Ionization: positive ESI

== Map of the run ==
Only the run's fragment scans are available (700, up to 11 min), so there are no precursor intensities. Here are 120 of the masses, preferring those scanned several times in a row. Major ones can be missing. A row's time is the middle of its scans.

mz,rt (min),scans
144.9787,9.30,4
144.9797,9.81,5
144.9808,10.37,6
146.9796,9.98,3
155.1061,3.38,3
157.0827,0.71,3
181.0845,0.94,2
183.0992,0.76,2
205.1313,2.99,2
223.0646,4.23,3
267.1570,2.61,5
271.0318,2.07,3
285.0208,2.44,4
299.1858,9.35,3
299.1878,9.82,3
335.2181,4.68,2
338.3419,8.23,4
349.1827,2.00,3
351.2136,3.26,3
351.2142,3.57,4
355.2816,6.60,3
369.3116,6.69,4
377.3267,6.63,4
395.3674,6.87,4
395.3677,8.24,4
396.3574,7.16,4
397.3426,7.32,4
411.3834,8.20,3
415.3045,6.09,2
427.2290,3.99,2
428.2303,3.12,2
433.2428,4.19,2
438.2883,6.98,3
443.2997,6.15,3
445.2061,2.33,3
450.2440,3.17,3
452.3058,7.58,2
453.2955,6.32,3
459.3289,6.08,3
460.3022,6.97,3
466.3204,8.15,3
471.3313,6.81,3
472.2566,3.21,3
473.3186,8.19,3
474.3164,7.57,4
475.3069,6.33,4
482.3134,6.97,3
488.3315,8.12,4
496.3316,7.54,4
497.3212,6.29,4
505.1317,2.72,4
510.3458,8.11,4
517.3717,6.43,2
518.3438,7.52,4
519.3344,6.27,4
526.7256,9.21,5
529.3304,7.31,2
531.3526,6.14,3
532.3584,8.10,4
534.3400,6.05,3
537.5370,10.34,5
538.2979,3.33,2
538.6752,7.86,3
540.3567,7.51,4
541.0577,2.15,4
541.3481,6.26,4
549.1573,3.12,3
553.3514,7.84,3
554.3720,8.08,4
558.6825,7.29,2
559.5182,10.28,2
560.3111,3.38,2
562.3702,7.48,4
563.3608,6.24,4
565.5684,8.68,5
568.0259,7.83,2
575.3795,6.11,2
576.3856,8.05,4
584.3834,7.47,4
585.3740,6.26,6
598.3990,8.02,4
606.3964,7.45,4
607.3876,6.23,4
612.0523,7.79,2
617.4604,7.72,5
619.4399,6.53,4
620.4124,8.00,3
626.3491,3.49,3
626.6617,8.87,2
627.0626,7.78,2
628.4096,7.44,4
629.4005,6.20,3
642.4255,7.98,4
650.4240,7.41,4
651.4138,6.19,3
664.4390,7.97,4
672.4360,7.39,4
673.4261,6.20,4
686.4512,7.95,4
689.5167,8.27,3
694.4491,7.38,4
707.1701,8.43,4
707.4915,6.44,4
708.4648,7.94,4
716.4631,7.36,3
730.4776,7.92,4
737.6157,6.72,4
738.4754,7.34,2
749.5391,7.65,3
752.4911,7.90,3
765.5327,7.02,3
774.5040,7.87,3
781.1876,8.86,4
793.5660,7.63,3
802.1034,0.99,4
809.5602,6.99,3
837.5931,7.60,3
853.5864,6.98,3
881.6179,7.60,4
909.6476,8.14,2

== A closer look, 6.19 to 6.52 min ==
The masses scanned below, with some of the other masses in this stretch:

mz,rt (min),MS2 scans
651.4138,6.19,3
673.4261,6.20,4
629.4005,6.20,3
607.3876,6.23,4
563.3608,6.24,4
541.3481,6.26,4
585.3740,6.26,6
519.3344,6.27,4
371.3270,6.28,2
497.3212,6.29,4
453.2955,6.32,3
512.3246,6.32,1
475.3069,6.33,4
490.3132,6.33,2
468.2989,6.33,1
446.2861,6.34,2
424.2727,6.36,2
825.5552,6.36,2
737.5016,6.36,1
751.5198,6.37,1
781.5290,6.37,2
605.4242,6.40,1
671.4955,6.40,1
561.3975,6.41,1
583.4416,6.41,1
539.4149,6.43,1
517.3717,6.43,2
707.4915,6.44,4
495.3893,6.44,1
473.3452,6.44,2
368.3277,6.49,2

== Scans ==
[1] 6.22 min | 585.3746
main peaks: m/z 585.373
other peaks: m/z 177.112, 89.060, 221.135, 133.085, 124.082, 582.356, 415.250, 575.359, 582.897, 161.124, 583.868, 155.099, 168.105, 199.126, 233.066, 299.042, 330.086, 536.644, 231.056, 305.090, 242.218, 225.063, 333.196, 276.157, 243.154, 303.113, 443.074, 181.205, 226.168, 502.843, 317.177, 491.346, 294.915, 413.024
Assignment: Tentative composition C33H54NaO7+. This scan alone may not settle the call.

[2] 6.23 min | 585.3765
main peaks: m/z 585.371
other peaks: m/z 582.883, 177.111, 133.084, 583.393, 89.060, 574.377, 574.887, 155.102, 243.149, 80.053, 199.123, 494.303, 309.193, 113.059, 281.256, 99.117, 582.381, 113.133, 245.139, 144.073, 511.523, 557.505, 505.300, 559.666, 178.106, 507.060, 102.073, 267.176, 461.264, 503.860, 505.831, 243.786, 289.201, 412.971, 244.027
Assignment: Small ions: 113.059 C6H9O2+, 99.117 C7H15+, 89.060 C4H9O2+. Commonly read as 89.060 (polyethylene glycol unit), though other structures fit. No confident formula. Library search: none.

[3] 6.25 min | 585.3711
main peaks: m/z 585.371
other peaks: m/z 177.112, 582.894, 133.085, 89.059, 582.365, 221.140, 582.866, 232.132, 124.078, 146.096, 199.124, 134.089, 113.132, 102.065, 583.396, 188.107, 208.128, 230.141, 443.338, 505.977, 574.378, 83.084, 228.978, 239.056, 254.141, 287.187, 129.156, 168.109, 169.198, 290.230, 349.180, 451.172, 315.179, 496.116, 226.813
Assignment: Small ions: 146.096 C10H12N+, 113.132 C8H17+, 89.059 C4H9O2+. Commonly read as 89.059 (polyethylene glycol unit), though other structures fit. No confident formula. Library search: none.

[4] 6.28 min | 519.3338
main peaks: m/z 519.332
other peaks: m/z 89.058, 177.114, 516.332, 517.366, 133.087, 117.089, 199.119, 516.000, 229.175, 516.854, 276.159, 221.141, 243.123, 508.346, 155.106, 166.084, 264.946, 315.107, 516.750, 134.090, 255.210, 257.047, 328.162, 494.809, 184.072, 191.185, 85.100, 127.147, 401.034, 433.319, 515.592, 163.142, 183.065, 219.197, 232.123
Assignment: Small ions: 127.147 C9H19+, 85.100 C6H13+. No confident formula. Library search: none.

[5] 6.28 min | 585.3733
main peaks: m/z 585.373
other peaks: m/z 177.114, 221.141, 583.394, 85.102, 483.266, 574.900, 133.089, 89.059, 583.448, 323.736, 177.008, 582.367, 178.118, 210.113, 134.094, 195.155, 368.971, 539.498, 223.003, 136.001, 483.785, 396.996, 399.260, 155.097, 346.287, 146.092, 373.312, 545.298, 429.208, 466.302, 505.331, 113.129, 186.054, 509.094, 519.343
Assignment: Tentative composition C33H54NaO7+. This scan alone may not settle the call.

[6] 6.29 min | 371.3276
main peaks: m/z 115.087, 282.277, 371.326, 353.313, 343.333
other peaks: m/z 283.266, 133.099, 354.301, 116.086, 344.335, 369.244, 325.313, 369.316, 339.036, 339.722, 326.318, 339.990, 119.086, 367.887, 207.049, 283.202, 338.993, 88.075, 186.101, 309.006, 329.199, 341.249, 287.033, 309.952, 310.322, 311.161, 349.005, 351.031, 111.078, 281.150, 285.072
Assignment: Tentative composition C21H43N2O3+.

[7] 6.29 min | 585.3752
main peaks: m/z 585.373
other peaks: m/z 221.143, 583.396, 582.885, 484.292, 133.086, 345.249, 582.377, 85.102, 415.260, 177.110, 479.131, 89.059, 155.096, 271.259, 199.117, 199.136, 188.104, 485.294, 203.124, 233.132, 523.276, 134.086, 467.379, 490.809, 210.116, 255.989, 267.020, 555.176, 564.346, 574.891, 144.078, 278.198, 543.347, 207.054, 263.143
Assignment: Tentative composition C33H54NaO7+. This scan alone may not settle the call.

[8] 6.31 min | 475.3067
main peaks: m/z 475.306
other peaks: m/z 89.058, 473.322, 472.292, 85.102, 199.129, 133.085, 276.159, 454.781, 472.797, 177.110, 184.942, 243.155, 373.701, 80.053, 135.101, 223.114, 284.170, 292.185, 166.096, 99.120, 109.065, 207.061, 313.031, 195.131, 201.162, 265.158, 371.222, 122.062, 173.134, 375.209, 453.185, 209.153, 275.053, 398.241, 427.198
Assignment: Small ions: 135.101 C6H15O3+, 109.065 C7H9O+, 85.102 C6H13+. No confident formula. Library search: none.

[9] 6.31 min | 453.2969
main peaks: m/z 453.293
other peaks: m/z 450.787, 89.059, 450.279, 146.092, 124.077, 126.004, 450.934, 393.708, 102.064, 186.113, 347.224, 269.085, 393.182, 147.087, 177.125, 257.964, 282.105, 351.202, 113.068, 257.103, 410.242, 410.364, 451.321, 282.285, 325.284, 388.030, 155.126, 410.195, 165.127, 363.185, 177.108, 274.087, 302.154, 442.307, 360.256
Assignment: Small ions: 165.127 C11H17O+, 146.092 C5H12N3O2+, 89.059 C4H9O2+. Commonly read as 89.059 (polyethylene glycol unit), though other structures fit. No confident formula. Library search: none.

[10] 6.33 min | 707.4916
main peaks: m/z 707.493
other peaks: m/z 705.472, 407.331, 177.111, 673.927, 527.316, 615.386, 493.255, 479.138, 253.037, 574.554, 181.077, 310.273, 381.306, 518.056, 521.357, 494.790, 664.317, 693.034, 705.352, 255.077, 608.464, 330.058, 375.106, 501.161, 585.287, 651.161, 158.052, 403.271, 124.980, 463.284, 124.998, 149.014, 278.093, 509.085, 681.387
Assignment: Tentative composition C46H69NaO2P+. This scan alone may not settle the call.

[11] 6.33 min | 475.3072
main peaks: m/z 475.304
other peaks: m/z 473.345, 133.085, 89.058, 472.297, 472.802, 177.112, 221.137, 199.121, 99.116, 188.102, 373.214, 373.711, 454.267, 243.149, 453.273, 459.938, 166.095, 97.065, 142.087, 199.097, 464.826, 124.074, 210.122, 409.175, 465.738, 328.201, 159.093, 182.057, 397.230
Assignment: Small ions: 99.116 C7H15+, 97.065 C6H9O+. No confident formula. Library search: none.

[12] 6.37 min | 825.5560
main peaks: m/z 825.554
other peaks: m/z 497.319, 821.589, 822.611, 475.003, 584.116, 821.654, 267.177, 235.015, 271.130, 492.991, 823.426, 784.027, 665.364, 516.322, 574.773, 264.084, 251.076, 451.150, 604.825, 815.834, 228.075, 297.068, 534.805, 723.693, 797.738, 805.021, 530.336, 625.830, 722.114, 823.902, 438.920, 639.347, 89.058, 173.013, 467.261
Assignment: Tentative composition C40H82NaO15+. Another ion of the same compound would help confirm this.

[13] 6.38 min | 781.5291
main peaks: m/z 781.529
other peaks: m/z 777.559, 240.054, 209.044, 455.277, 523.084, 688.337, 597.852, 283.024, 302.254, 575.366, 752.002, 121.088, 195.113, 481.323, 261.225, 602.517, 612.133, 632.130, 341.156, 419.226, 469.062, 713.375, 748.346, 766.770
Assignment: Tentative composition C38H78NaO14+. Another ion of the same compound would help confirm this.

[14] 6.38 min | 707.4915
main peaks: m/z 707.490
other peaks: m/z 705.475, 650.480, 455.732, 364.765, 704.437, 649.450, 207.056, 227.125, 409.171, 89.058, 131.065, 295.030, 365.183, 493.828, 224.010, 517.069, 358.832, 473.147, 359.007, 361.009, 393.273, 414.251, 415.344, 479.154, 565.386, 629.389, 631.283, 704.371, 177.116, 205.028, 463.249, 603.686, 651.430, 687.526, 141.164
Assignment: Tentative composition C46H69NaO2P+. This scan alone may not settle the call.

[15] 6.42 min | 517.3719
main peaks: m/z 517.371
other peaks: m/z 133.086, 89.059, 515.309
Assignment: Tentatively Dodecylheptaglycol, CCCCCCCCCCCCOCCOCCOCCOCCOCCOCCOCCO or a related isomer (C26H54O8, [M+Na]+). This scan alone may not settle the call.
Peaks:
m/z 89.059 C4H9O2+
m/z 133.086 C6H13O3+
m/z 517.371 C26H54NaO8+ precursor

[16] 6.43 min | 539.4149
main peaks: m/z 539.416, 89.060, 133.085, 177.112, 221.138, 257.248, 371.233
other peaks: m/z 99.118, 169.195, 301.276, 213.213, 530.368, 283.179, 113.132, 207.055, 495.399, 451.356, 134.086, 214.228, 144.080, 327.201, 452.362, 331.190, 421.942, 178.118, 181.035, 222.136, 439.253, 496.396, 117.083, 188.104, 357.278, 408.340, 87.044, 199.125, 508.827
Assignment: C28H59O9+; most likely C28H58O9 as [M+H]+. No structure assigned. Likely class: Organooxygen compounds.
Candidates for C28H58O9 [M+H]+, with the chance of each:
Octaethylene glycol monododecyl ether, CCCCCCCCCCCCOCCOCCOCCOCCOCCOCCOCCOCCO (0.50)
none of these (0.50)
Peaks:
m/z 87.044 C4H7O2+
m/z 89.060 C4H9O2+
m/z 113.132 C8H17+
m/z 133.085 C6H13O3+
m/z 169.195 C12H25+
m/z 177.112 C8H17O4+
m/z 181.035 C5H9O7+
m/z 221.138 C10H21O5+
m/z 327.201 C14H31O8+
m/z 539.416 C28H59O9+ precursor

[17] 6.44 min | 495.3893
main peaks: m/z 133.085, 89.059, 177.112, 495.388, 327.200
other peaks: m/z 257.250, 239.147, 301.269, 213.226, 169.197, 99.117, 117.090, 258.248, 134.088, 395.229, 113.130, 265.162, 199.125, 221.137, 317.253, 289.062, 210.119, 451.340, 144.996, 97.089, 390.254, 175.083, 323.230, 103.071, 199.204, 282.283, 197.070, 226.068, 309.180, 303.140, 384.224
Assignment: Appears at about the same time as scan 15, and the two masses fit one molecule, C26H54O8, as [M+Na]+ there and [M+H]+ here. The ion is then C26H55O8+.
Candidates for C26H54O8 [M+H]+, with the chance of each:
Dodecylheptaglycol, CCCCCCCCCCCCOCCOCCOCCOCCOCCOCCOCCO (0.48)
none of these (0.52)
Peaks:
m/z 89.059 C4H9O2+
m/z 99.117 C7H15+
m/z 117.090 C6H13O2+
m/z 133.085 C6H13O3+
m/z 177.112 C8H17O4+
m/z 239.147 C10H23O6+
m/z 327.200 C14H31O8+
m/z 495.388 C26H55O8+ precursor

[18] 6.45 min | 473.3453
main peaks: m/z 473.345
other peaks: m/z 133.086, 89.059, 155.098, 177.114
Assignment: Tentatively Hexaethylene glycol monododecyl ether, CCCCCCCCCCCCOCCOCCOCCOCCOCCOCCO or a related isomer (C24H50O7, [M+Na]+).

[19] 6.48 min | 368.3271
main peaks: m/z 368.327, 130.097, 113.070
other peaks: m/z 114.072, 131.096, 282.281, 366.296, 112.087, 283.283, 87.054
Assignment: Tentative composition C21H42N3O2+. Another ion of the same compound would help confirm this.
Peaks:
m/z 113.070 C5H9N2O+
m/z 130.097 C5H12N3O+
m/z 368.327 C21H42N3O2+ precursor

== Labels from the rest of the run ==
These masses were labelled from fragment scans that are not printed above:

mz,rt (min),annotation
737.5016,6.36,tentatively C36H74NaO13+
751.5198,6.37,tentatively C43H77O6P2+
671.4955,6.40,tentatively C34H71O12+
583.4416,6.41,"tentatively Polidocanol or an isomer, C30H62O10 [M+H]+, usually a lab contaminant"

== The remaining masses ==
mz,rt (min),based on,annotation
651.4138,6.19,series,"probably a PEG-type polymer or detergent, one of a series 44.026 Da apart in neutral mass"
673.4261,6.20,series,"probably a PEG-type polymer or detergent, one of a series 44.026 Da apart in neutral mass"
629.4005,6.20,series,"probably a PEG-type polymer or detergent, one of a series 44.026 Da apart in neutral mass"
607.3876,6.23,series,"probably a PEG-type polymer or detergent, one of a series 44.026 Da apart in neutral mass"
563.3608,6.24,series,"probably a PEG-type polymer or detergent, one of a series 44.026 Da apart in neutral mass"
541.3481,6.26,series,"probably a PEG-type polymer or detergent, one of a series 44.026 Da apart in neutral mass"
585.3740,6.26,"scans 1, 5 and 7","tentatively C33H54NaO7+, in a PEG-type series, so probably a contaminant"
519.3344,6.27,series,"probably a PEG-type polymer or detergent, one of a series 44.026 Da apart in neutral mass"
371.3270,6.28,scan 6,tentatively C21H43N2O3+
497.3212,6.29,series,"probably a PEG-type polymer or detergent, one of a series 44.026 Da apart in neutral mass"
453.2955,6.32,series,"probably a PEG-type polymer or detergent, one of a series 44.026 Da apart in neutral mass"
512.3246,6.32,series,"probably a PEG-type polymer or detergent, one of a series 44.026 Da apart in neutral mass"
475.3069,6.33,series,"probably a PEG-type polymer or detergent, one of a series 44.026 Da apart in neutral mass"
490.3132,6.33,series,"probably a PEG-type polymer or detergent, one of a series 44.026 Da apart in neutral mass"
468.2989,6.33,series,"probably a PEG-type polymer or detergent, one of a series 44.026 Da apart in neutral mass"
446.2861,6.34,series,"probably a PEG-type polymer or detergent, one of a series 44.026 Da apart in neutral mass"
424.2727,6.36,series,"probably a PEG-type polymer or detergent, one of a series 44.026 Da apart in neutral mass"
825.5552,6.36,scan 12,tentatively C40H82NaO15+
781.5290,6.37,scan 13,tentatively C38H78NaO14+
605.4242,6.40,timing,"probably [M+Na]+ of the molecule that gives 583.4416 (tentatively Polidocanol or an isomer), usually a lab contaminant"
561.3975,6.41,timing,probably [M+Na]+ of the molecule that gives 539.4149 (C28H58O9)
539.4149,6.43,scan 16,probably C28H58O9 [M+H]+
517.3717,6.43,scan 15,"tentatively Dodecylheptaglycol or an isomer, C26H54O8 [M+Na]+, usually a lab contaminant"
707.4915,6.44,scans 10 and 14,tentatively C46H69NaO2P+
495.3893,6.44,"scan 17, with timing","probably [M+H]+ of the molecule that gives 517.3717 (tentatively Dodecylheptaglycol or an isomer), usually a lab contaminant"
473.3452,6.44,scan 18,"tentatively Hexaethylene glycol monododecyl ether or an isomer, C24H50O7 [M+Na]+, usually a lab contaminant"
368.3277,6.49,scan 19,tentatively C21H42N3O2+

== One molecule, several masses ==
- At 6.41 min, 2 masses probably come from one molecule, tentatively Polidocanol or an isomer (C30H62O10), usually a lab contaminant: 583.4416 [M+H]+ and 605.4242 [M+Na]+.
- At 6.43 min, 2 masses probably come from one molecule, C28H58O9: 539.4149 [M+H]+ and 561.3975 [M+Na]+.
- At 6.43 min, 2 masses probably come from one molecule, tentatively Dodecylheptaglycol or an isomer (C26H54O8), usually a lab contaminant: 517.3717 [M+Na]+ and 495.3893 [M+H]+.